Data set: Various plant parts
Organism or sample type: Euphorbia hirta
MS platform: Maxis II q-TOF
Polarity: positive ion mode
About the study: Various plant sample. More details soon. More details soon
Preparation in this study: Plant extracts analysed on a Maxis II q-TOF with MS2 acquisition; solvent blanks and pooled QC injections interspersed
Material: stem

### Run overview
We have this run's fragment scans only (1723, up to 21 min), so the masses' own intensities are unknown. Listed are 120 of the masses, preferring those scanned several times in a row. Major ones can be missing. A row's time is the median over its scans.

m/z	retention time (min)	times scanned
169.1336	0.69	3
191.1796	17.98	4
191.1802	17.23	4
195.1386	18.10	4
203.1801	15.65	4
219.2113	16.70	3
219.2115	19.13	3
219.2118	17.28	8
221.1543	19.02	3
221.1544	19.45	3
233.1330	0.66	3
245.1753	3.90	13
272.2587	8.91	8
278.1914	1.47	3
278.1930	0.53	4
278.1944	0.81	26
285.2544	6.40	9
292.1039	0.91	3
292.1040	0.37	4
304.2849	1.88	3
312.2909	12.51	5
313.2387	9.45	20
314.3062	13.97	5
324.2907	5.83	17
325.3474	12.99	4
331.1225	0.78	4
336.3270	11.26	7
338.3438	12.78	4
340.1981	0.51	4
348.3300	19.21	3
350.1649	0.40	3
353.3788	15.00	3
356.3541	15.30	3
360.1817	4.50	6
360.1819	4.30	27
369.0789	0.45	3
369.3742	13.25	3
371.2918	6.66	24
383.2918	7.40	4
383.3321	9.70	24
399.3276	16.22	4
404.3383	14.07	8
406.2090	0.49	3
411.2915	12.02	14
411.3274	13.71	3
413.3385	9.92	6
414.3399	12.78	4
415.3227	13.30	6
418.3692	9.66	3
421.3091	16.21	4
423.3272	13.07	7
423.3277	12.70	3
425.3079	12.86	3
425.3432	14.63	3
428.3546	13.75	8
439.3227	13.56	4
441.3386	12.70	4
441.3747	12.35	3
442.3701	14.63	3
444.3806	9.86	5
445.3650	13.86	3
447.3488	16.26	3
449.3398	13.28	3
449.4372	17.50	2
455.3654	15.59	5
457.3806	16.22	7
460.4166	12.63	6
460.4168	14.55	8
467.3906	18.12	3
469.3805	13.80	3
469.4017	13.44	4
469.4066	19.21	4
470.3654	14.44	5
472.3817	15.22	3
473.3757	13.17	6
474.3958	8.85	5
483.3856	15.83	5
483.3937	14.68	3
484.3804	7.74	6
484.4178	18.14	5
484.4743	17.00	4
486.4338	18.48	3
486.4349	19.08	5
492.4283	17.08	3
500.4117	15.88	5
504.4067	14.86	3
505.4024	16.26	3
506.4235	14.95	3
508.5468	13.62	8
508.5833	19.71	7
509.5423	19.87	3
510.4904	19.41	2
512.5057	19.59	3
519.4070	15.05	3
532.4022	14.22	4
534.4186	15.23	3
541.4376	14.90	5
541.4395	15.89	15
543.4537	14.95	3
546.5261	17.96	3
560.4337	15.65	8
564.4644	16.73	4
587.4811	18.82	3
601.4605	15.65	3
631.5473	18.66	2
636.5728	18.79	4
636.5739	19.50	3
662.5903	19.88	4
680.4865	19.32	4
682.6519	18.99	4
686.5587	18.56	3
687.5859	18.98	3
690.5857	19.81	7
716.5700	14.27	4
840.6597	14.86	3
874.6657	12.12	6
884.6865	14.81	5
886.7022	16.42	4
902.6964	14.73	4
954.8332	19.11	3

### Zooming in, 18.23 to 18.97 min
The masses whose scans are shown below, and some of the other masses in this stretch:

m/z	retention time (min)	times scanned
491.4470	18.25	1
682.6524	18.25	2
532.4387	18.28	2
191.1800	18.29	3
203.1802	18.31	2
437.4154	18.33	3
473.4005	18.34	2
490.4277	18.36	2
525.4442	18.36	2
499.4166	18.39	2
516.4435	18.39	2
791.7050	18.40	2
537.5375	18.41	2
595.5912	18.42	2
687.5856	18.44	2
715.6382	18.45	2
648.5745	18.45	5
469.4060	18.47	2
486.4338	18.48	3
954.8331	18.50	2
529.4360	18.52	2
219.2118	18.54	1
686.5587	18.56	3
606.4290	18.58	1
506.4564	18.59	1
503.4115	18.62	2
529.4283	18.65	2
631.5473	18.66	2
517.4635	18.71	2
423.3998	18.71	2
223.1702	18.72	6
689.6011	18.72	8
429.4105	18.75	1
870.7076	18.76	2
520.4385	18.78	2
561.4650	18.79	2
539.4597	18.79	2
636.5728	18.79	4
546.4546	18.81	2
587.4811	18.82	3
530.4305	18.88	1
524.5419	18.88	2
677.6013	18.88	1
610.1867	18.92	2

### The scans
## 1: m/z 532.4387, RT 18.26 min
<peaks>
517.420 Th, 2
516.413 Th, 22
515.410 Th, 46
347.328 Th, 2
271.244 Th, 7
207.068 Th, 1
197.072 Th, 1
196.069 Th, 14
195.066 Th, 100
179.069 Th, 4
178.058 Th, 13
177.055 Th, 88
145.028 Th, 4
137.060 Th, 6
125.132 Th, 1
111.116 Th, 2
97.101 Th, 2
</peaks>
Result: Likely formula C33H54O4 ([M+NH4]+, ion C33H58NO4+). Estimated probability 0.99.
Ranked candidates for C33H54O4 [M+NH4]+: 0.18 CCCCCCCCC=CCCCCCCCCCCCCCOC(=O)C=Cc1ccc(O)c(OC)c1 (in silico); 0.82 not listed
Annotated peaks: m/z 137.060 C8H9O2+; m/z 177.055 C10H9O3+; m/z 515.410 C33H55O4+ (loss of NH3)

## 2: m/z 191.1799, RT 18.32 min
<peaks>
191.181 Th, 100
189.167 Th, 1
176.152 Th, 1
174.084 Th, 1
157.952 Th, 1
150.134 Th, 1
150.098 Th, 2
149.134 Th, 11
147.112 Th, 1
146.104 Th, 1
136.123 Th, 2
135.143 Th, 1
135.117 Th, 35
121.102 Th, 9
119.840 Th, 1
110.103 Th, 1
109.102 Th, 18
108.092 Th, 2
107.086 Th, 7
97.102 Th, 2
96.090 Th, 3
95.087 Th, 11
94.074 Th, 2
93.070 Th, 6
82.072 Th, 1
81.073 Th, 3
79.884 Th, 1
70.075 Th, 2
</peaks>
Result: Fragments with one fitting formula: 109.102 C8H13+, 93.070 C7H9+.

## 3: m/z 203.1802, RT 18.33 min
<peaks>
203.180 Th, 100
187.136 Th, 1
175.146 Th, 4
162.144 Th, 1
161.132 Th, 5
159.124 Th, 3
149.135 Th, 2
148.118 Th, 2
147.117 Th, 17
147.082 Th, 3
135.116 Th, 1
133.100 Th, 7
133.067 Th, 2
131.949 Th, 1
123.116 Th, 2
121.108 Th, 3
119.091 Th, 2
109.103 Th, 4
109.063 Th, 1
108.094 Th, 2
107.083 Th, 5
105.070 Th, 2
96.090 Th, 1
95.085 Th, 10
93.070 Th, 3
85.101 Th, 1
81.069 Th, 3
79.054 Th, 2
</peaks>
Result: The ion is C15H23+. This scan alone may not settle the call.

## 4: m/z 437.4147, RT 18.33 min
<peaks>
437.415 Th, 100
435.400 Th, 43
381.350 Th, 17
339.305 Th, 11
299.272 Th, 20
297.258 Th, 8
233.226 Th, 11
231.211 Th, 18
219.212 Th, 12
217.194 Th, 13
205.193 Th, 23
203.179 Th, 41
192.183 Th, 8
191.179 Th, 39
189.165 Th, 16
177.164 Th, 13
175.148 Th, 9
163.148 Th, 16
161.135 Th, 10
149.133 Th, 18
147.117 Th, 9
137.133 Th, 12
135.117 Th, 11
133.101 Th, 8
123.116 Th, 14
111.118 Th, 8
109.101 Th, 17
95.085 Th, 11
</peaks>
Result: Losses from the precursor: C4H8 to 381.350. Fragments with one fitting formula: 163.148 C12H19+, 147.117 C11H15+, 133.101 C10H13+, 109.101 C8H13+, 95.085 C7H11+.

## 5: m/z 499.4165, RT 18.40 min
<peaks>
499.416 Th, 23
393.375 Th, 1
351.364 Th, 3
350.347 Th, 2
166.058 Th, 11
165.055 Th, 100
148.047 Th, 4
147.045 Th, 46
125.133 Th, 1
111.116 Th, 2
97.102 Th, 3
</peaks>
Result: The ion is C33H55O3+. This ion alone may not settle the call.

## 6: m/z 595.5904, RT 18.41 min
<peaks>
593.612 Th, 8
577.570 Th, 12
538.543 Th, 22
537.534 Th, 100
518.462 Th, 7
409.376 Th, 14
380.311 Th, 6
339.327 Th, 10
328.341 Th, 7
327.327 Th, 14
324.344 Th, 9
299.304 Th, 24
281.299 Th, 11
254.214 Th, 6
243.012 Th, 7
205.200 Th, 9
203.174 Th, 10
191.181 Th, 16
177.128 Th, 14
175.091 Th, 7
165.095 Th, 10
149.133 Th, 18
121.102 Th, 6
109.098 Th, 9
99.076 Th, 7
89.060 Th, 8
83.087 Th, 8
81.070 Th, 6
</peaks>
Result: Fragments with one fitting formula: 89.060 C4H9O2+, 81.070 C6H9+.

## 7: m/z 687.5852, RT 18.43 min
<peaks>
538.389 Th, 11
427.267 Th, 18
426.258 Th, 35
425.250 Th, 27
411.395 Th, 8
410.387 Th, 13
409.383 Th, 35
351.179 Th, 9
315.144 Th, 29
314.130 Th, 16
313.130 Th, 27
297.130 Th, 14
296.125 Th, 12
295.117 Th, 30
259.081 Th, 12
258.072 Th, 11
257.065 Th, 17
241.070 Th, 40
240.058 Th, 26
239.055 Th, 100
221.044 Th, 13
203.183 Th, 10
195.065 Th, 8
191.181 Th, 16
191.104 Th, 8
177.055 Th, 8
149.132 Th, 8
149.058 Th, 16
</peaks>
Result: No confident match or formula.

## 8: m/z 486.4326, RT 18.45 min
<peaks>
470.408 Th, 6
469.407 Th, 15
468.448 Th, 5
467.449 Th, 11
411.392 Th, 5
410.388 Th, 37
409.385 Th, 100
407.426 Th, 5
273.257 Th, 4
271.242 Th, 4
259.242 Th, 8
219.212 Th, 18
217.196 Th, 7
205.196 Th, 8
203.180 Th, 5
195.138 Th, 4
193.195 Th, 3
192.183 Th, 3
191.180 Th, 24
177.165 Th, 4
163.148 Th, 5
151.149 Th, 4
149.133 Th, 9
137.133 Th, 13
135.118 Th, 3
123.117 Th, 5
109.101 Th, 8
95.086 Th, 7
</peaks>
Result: The ion is C32H56NO2+. This scan alone may not settle the call.

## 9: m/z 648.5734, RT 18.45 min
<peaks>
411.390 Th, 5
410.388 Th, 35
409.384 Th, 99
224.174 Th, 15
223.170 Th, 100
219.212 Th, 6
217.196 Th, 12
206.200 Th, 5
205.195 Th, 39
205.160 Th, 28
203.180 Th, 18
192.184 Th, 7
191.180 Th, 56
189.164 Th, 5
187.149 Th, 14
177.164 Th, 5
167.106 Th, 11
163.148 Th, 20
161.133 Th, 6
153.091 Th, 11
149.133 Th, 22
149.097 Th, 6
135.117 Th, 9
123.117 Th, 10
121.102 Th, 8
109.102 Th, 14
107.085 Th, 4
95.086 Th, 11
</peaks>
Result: Fragments with one fitting formula: 163.148 C12H19+, 161.133 C12H17+, 153.091 C9H13O2+, 95.086 C7H11+.

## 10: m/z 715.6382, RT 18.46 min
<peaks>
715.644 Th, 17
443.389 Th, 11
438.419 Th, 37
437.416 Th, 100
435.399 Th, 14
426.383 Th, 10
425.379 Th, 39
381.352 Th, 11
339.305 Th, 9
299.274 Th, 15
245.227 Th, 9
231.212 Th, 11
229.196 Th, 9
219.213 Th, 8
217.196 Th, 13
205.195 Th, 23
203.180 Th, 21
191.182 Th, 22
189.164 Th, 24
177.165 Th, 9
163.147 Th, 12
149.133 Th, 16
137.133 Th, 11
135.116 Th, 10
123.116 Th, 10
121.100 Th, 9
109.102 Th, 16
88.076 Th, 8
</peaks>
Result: Fragments with one fitting formula: 163.147 C12H19+, 88.076 C4H10NO+.

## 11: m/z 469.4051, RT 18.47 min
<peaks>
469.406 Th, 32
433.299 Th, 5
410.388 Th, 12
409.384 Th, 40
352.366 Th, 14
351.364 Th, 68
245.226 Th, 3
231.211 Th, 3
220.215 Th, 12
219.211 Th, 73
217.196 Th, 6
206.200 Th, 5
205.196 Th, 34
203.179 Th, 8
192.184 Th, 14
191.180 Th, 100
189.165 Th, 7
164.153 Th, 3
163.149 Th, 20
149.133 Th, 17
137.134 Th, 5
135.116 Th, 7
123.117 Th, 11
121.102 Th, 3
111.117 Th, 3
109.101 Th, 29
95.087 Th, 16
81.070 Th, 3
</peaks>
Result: The ion is C32H53O2+. This scan alone may not settle the call.

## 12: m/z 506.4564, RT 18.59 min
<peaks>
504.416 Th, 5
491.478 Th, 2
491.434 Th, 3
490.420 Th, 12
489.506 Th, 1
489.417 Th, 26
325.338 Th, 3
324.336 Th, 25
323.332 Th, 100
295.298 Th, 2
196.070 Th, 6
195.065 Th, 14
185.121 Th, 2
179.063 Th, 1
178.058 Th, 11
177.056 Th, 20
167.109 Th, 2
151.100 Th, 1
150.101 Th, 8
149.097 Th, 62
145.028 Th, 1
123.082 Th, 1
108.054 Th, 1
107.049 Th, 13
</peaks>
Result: Best ion formula, uncertain: C30H61NNaO3+. This ion alone may not settle the call.

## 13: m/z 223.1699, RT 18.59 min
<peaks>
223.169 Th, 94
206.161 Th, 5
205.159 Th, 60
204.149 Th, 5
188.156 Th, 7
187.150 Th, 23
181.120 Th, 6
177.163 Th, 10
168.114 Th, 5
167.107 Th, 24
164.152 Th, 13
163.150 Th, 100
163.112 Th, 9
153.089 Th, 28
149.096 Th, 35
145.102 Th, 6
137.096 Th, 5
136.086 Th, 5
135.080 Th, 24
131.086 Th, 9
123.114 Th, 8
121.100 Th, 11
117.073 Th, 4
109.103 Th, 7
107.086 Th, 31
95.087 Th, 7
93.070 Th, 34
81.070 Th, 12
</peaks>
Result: Best ion formula, uncertain: C14H23O2+. This spectrum alone may not be enough to confirm it.

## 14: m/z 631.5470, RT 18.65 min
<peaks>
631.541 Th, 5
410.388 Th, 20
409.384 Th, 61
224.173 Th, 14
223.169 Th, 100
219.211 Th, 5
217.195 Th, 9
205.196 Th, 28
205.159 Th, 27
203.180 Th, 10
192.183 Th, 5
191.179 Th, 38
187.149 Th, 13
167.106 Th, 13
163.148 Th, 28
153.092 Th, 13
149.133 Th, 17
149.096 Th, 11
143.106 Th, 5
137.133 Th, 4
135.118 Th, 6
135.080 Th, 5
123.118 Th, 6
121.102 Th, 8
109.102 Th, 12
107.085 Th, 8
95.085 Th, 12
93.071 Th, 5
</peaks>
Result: Fragments with one fitting formula: 163.148 C12H19+, 149.096 C10H13O+, 107.085 C8H11+, 95.085 C7H11+.

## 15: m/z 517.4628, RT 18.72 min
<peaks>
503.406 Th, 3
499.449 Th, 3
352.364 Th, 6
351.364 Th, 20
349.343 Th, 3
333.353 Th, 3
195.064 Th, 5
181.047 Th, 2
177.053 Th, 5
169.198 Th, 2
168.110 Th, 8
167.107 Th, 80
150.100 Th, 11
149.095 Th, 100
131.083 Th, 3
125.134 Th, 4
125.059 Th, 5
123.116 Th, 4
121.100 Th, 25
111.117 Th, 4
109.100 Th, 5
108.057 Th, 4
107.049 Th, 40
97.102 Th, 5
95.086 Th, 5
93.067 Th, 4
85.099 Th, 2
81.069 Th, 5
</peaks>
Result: Tentative formulas, best first: C34H61O3+ 0.94. If right, neutral C34H60O3, [M+H]+. If C34H61O3+: fragment formulas: 167.107 C10H15O2+, 149.095 C10H13O+, 125.059 C7H9O2+, 109.100 C8H13+, 107.049 C7H7O+, 97.102 C7H13+, 95.086 C7H11+, 81.069 C6H9+.

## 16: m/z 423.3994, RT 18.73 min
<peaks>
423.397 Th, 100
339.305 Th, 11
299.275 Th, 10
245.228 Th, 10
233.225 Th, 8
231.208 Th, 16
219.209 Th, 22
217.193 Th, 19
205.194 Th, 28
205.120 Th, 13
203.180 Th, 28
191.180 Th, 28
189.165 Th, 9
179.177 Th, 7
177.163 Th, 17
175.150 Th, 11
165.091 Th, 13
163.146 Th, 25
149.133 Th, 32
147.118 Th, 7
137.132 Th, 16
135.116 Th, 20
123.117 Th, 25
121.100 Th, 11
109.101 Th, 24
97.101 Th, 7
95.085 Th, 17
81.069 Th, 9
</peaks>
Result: Best ion formula, uncertain: C31H51+. Estimated probability 0.80.
Annotated peaks: m/z 81.069 C6H9+; m/z 95.085 C7H11+; m/z 97.101 C7H13+; m/z 109.101 C8H13+; m/z 137.132 C10H17+; m/z 177.163 C13H21+; m/z 191.180 C14H23+; m/z 205.194 C15H25+; m/z 217.193 C16H25+; m/z 219.209 C16H27+; m/z 233.225 C17H29+; m/z 339.305 C25H39+ (loss of C6H12); m/z 423.397 C31H51+ precursor

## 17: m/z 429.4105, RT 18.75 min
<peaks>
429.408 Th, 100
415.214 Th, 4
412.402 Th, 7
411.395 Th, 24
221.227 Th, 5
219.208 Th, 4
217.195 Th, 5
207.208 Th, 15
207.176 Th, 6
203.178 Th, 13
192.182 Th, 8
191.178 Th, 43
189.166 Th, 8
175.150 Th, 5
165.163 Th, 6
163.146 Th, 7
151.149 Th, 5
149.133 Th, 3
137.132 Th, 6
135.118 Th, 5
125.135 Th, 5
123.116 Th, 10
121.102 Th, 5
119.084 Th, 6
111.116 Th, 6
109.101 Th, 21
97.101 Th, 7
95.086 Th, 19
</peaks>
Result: Likely formula C30H52O ([M+H]+, ion C30H53O+). Estimated probability 0.97.
Annotated peaks: m/z 95.086 C7H11+; m/z 97.101 C7H13+; m/z 109.101 C8H13+; m/z 111.116 C8H15+; m/z 119.084 C9H11+; m/z 137.132 C10H17+; m/z 151.149 C11H19+; m/z 165.163 C12H21+; m/z 191.178 C14H23+; m/z 203.178 C15H23+; m/z 217.195 C16H25+; m/z 221.227 C16H29+; m/z 411.395 C30H51+ (loss of H2O); m/z 429.408 C30H53O+ precursor

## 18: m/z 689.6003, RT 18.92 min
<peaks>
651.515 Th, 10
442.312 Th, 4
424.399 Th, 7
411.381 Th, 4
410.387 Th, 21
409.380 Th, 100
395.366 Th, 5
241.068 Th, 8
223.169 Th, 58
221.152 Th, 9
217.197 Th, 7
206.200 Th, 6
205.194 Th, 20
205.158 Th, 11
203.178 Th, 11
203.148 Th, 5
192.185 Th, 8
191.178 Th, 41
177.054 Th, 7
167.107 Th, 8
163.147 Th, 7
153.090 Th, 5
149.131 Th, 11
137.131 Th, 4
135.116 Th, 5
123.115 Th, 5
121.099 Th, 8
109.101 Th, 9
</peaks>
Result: Fragments with one fitting formula: 163.147 C12H19+, 109.101 C8H13+.

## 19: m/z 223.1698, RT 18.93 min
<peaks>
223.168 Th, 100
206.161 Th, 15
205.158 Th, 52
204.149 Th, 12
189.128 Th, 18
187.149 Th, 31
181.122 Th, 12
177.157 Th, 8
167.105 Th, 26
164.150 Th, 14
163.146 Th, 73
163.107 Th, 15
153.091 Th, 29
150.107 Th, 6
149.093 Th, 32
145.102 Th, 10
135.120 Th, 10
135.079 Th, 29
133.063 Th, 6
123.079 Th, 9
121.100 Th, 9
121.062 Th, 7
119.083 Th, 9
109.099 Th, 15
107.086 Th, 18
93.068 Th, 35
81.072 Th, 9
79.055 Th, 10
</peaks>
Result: Best ion formula, uncertain: C14H23O2+. This spectrum alone may not be enough to confirm it.

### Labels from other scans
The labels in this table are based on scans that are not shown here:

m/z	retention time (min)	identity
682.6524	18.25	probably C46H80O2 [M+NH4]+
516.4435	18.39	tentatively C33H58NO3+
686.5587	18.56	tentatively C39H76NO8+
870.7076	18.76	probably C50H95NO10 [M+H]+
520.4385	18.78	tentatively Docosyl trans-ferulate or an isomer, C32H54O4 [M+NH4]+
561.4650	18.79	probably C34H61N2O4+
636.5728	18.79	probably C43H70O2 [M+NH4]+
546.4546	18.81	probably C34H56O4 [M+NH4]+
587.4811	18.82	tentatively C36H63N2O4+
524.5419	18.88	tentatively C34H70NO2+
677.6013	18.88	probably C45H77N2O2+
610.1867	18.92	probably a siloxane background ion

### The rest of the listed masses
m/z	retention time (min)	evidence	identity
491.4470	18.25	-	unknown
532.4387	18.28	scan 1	probably C33H54O4 [M+NH4]+
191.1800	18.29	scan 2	unknown
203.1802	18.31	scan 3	probably C15H23+
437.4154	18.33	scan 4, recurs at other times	unknown (perhaps background, or a peak's tail)
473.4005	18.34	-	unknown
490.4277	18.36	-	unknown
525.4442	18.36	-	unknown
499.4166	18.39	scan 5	probably C33H55O3+
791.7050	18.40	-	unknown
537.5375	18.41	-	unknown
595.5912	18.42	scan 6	unknown
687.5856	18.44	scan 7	unknown
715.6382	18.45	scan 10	unknown
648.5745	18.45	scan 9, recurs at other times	unknown (perhaps background, or a peak's tail)
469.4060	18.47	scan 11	probably C32H53O2+
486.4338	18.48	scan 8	probably C32H56NO2+
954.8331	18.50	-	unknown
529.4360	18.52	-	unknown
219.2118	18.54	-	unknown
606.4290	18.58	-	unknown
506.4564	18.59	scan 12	tentatively C30H61NNaO3+
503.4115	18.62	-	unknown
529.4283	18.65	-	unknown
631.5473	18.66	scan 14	unknown
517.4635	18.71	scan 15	unknown
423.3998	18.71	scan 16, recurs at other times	tentatively C31H51+ (perhaps background, or a peak's tail)
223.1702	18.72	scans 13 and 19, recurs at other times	tentatively C14H23O2+ (perhaps background, or a peak's tail)
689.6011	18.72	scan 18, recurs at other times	unknown (perhaps background, or a peak's tail)
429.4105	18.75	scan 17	probably C30H52O [M+H]+
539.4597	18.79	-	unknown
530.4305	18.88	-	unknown